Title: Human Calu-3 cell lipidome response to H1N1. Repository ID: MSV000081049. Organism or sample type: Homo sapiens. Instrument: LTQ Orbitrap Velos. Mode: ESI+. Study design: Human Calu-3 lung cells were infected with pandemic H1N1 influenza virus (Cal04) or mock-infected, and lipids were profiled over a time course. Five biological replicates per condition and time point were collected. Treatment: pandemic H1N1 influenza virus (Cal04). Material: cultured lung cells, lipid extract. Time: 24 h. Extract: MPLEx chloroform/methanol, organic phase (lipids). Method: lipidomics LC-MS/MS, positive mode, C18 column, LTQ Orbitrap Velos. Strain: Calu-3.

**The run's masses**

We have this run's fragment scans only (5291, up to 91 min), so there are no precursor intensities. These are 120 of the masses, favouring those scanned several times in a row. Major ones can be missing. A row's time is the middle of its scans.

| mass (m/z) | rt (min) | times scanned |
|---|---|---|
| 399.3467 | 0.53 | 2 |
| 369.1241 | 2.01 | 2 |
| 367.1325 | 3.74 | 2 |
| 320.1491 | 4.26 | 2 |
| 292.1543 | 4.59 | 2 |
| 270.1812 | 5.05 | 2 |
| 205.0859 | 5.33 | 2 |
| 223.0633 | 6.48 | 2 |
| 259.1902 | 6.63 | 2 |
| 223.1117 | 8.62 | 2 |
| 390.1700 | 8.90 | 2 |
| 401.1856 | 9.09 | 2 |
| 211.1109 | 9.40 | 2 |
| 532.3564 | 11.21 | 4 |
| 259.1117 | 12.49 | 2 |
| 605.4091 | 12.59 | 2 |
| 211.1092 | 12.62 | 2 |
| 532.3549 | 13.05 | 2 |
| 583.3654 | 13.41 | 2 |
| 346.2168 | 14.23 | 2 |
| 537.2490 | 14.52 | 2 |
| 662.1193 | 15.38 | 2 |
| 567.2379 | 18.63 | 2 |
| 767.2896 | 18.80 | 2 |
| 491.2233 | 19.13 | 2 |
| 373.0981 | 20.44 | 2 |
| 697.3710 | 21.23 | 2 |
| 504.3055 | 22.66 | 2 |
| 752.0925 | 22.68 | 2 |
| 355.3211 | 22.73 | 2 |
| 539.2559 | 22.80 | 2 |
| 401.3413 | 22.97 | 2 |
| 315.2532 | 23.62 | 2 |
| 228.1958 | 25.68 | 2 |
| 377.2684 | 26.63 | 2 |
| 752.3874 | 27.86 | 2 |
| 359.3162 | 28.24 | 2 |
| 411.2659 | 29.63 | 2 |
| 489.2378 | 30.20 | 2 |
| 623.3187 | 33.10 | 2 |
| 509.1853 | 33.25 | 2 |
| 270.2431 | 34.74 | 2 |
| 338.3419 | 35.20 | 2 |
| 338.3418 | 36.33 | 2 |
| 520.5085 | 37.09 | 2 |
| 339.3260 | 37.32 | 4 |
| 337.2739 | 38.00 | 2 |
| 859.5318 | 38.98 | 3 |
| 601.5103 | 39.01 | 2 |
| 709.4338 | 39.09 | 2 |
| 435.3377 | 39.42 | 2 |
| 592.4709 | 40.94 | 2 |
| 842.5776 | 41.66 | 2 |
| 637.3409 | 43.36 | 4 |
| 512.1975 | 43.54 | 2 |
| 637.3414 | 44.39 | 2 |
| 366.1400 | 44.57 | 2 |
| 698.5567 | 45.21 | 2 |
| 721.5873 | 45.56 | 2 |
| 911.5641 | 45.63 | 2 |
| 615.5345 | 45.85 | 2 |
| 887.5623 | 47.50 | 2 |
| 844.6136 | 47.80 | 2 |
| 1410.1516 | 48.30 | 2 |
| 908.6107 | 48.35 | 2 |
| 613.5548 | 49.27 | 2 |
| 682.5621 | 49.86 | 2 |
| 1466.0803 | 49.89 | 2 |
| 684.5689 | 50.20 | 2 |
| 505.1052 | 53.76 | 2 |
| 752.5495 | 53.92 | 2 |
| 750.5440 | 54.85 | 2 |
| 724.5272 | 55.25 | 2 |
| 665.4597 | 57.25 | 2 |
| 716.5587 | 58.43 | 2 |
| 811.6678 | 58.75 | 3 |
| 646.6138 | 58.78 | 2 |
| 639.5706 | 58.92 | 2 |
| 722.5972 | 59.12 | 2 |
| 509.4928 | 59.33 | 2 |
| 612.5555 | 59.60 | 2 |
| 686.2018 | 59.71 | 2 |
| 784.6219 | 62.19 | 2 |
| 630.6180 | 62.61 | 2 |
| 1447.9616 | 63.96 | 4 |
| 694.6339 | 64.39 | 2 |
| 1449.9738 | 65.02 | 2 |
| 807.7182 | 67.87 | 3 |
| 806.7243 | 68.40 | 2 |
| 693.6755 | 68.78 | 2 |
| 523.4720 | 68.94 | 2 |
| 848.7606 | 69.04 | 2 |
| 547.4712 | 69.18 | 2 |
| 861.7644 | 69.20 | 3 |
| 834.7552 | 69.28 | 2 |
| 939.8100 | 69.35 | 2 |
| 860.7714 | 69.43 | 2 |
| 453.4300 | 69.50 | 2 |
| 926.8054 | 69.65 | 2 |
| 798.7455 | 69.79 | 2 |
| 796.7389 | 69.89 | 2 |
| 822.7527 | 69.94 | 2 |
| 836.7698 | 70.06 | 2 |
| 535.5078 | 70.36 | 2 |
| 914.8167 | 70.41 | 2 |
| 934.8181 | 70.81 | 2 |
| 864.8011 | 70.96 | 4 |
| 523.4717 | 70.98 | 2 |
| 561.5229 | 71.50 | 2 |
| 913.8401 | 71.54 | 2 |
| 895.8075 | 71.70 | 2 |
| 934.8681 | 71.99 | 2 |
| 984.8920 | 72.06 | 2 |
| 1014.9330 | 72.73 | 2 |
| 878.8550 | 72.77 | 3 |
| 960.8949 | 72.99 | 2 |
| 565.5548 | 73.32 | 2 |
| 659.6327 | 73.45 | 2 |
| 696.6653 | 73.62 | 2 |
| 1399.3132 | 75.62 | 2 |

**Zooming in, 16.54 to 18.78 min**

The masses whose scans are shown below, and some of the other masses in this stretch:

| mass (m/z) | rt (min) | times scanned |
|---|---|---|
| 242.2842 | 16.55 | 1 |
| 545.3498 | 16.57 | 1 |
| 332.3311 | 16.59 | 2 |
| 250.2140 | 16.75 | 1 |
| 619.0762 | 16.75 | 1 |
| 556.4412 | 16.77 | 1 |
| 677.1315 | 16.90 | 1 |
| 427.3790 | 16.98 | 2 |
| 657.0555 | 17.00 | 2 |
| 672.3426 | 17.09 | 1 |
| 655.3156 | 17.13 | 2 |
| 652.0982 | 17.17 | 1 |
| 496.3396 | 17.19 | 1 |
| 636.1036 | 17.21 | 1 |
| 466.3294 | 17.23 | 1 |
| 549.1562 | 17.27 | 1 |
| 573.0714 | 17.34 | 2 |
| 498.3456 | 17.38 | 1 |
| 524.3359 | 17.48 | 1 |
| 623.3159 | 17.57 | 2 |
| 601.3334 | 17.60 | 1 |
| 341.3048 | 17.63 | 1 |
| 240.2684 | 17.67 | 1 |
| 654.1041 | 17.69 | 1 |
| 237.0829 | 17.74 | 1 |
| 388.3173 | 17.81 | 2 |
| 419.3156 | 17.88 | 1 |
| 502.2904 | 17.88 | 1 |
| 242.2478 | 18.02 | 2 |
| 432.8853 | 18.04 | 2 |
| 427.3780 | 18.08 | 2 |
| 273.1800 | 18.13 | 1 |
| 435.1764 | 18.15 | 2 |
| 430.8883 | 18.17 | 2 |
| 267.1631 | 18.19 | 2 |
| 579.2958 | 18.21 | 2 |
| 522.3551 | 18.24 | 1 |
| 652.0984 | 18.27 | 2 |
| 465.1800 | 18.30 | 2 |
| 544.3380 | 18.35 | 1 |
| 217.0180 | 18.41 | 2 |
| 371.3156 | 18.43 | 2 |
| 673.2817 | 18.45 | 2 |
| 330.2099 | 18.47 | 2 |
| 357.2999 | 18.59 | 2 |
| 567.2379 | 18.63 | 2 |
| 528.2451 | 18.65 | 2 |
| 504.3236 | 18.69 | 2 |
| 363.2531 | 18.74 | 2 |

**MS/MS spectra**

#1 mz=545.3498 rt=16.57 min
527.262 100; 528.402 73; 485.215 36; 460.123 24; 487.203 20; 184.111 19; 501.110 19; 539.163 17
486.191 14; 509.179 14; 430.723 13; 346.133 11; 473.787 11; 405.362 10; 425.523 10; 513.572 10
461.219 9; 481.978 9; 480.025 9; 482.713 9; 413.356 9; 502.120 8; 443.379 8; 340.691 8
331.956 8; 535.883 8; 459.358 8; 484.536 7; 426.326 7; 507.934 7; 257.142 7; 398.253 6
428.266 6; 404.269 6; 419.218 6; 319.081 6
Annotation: Tentative composition C31H50N2O4P+. This ion alone may not settle the call. Some main peaks are unassigned, so the spectrum may be mixed.

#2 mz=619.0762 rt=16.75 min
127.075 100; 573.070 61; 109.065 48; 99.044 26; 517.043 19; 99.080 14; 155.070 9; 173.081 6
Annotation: Precursor loses CH2O2 to 573.070. Formula candidates: C23H23O20+ 0.59; C21H24NaO20+ 0.12; C18H23N2O22+ 0.09. The first would be C23H22O20 as [M+H]+. If C23H23O20+: assigned product ions: 573.070 C22H21O18+, 517.043 C19H17O17+, 173.081 C8H13O4+, 155.070 C8H11O3+, 127.075 C7H11O2+, 109.065 C7H9O+, 99.080 C6H11O+, 99.044 C5H7O2+. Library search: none.

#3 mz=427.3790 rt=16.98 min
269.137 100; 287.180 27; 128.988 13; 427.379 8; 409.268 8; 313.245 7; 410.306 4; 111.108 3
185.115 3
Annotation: Tentative composition C26H51O4+. Some main peaks are unassigned, so the spectrum may be mixed.

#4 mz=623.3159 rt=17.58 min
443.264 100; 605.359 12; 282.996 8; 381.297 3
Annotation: A weak lead: LPI 18:0, C27H53O12P, [M+Na]+. This scan alone may not settle the call. (p = 0.69).
Peak formulas, by exact mass: 443.264: C23H39O8+

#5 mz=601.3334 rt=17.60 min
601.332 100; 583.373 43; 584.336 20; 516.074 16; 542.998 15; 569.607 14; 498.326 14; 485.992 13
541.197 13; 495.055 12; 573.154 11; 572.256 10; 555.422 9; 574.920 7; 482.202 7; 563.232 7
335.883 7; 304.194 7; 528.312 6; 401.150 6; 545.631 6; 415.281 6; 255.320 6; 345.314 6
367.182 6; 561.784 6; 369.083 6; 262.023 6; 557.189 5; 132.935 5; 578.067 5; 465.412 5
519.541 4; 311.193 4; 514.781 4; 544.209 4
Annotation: Appears at about the same time as scan 4, and together they fit one molecule, C27H53O12P, as [M+Na]+ there and [M+H]+ here. The ion is then C27H54O12P+.

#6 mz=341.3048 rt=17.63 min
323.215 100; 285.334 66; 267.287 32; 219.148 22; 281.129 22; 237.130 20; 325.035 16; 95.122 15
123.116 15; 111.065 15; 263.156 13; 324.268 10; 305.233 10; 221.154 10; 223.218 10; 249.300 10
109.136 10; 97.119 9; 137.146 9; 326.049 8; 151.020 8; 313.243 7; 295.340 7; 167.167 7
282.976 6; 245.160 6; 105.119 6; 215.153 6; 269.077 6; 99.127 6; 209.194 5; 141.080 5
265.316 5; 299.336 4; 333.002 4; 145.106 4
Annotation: Tentative composition C21H41O3+.

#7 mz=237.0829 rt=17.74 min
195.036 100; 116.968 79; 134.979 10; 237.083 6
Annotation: Reads as inorganic or metal-containing ion. (p = 0.93)

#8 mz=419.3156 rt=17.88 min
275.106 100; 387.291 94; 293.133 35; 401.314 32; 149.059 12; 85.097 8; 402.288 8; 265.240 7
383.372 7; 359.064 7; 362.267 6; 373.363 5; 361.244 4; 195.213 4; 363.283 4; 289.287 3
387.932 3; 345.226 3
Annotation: Tentative composition C26H43O4+. Some main peaks are unassigned, so the spectrum may be mixed.

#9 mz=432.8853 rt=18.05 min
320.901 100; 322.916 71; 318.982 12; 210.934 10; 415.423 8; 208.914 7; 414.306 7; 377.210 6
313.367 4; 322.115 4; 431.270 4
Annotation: Reads as inorganic or metal-containing ion. This scan alone may not settle the call. (p = 0.78)

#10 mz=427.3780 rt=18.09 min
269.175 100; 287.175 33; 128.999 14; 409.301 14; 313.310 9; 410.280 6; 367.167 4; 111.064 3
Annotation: The ion is C26H51O4+. This scan alone may not settle the call. Some main peaks are unassigned, so the spectrum may be mixed.

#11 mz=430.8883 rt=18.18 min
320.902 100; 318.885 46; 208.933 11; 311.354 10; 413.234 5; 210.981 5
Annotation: Reads as inorganic or metal-containing ion. This scan alone may not settle the call. (p = 0.78)

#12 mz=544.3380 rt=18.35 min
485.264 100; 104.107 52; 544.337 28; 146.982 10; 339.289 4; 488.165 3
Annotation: Probably LPC 20:4, C28H50NO7P, as [M+H]+. (p = 0.87).
Peak formulas, by exact mass: 544.337: C28H51NO7P+ (precursor) | 485.264: C25H42O7P+ loss of C3H9N | 339.289: C21H39O3+ | 104.107: C5H14NO+

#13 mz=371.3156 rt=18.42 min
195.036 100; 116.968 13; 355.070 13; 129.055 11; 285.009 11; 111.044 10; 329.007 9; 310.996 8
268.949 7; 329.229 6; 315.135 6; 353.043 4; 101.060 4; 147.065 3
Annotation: The ion is C22H43O4+. Some main peaks are unassigned, so the spectrum may be mixed.

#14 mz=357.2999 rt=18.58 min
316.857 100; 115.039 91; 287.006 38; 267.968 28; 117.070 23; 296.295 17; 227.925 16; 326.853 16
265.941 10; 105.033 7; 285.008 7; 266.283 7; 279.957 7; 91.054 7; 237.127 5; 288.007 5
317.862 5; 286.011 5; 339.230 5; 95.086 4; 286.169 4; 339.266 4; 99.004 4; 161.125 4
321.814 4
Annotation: Tentative composition C21H41O4+.

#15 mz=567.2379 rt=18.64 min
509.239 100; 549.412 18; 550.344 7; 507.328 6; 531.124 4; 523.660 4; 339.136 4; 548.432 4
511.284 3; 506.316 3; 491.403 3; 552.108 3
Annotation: Formula candidates: C32H37N2NaO4P+ 0.14. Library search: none.

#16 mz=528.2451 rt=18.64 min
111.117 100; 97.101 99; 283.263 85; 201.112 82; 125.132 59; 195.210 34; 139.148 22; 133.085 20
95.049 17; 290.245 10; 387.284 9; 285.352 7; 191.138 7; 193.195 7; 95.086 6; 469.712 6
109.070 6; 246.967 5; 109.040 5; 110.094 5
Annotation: Fragments with one fitting formula: 139.148 C10H19+, 125.132 C9H17+, 111.117 C8H15+, 109.040 C5H5N2O+, 97.101 C7H13+, 95.086 C7H11+, 95.049 C6H7O+. No formula scored well. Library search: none.

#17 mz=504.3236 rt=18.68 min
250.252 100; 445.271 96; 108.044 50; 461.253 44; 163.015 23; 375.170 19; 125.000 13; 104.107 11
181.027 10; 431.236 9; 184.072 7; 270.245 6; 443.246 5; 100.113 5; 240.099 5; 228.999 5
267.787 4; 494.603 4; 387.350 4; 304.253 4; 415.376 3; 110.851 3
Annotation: Tentative composition C29H47NO4P+. This ion alone may not settle the call. (p = 0.55).
Peak formulas, by exact mass: 431.236: C25H36O4P+ loss of C4H11N | 375.170: C21H28O4P+ loss of C8H19N | 250.252: C17H32N+ | 184.072: C5H15NO4P+ | 163.015: C5H8O4P+ | 125.000: C2H6O4P+

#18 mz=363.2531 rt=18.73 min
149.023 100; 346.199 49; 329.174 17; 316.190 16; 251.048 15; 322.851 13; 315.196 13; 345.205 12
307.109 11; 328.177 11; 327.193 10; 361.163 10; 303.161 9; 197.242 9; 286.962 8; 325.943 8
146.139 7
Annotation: Tentative composition C22H35O4+.

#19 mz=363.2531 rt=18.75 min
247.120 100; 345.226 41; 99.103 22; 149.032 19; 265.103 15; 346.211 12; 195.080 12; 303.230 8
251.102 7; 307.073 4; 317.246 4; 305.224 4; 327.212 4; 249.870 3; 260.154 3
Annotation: Tentative composition C22H35O4+. This scan alone may not settle the call. Some main peaks are unassigned, so the spectrum may be mixed.

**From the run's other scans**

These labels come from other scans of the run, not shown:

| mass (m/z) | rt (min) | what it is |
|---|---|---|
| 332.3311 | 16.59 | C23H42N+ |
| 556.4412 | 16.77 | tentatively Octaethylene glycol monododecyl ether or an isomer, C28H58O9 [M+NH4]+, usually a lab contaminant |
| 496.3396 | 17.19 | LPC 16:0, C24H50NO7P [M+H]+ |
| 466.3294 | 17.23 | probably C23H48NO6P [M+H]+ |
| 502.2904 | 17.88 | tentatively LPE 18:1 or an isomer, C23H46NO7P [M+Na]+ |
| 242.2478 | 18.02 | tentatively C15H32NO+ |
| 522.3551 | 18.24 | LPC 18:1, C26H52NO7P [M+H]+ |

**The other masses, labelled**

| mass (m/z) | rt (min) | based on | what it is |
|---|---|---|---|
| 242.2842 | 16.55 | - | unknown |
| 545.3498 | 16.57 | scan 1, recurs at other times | tentatively C31H50N2O4P+ (the spectrum may be mixed) (perhaps background, or a peak's tail) |
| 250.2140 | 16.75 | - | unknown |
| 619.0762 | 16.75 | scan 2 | unknown |
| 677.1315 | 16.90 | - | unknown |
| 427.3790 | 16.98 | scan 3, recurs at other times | tentatively C26H51O4+ (the spectrum may be mixed) (perhaps background, or a peak's tail) |
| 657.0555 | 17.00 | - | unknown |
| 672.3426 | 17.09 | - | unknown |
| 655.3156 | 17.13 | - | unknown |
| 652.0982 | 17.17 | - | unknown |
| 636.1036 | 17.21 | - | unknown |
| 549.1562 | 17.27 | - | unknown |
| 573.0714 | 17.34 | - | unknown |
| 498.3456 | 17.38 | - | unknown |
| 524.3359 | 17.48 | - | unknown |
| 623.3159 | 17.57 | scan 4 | tentatively LPI 18:0, C27H53O12P [M+Na]+ |
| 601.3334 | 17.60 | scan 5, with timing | probably [M+H]+ of the molecule that gives 623.3159 (tentatively LPI 18:0) |
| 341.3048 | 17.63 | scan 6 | tentatively C21H41O3+ |
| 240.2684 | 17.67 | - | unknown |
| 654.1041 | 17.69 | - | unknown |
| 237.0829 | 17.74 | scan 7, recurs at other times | probably an inorganic or metal-containing ion (perhaps background, or a peak's tail) |
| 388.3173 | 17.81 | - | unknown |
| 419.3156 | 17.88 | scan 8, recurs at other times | tentatively C26H43O4+ (the spectrum may be mixed) (perhaps background, or a peak's tail) |
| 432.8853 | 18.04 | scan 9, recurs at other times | probably an inorganic or metal-containing ion (perhaps background, or a peak's tail) |
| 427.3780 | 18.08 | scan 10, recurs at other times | probably C26H51O4+ (the spectrum may be mixed) (perhaps background, or a peak's tail) |
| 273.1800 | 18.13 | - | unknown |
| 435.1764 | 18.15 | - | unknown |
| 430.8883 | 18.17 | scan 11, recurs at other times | probably an inorganic or metal-containing ion (perhaps background, or a peak's tail) |
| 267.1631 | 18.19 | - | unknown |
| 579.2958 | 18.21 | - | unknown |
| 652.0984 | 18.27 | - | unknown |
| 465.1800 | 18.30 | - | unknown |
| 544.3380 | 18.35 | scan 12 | likely LPC 20:4, C28H50NO7P [M+H]+ |
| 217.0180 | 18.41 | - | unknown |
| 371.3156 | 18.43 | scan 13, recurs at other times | probably C22H43O4+ (the spectrum may be mixed) (perhaps background, or a peak's tail) |
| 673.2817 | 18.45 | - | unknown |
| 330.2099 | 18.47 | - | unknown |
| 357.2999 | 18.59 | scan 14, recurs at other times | tentatively C21H41O4+ (perhaps background, or a peak's tail) |
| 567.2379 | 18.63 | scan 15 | unknown |
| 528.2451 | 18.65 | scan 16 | unknown |
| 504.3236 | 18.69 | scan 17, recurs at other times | tentatively C29H47NO4P+ (perhaps background, or a peak's tail) |
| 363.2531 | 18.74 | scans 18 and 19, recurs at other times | tentatively C22H35O4+ (perhaps background, or a peak's tail) |

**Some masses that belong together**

- At 17.57 min, 2 masses probably come from one molecule, tentatively LPI 18:0 (C27H53O12P): 623.3159 [M+Na]+ and 601.3334 [M+H]+.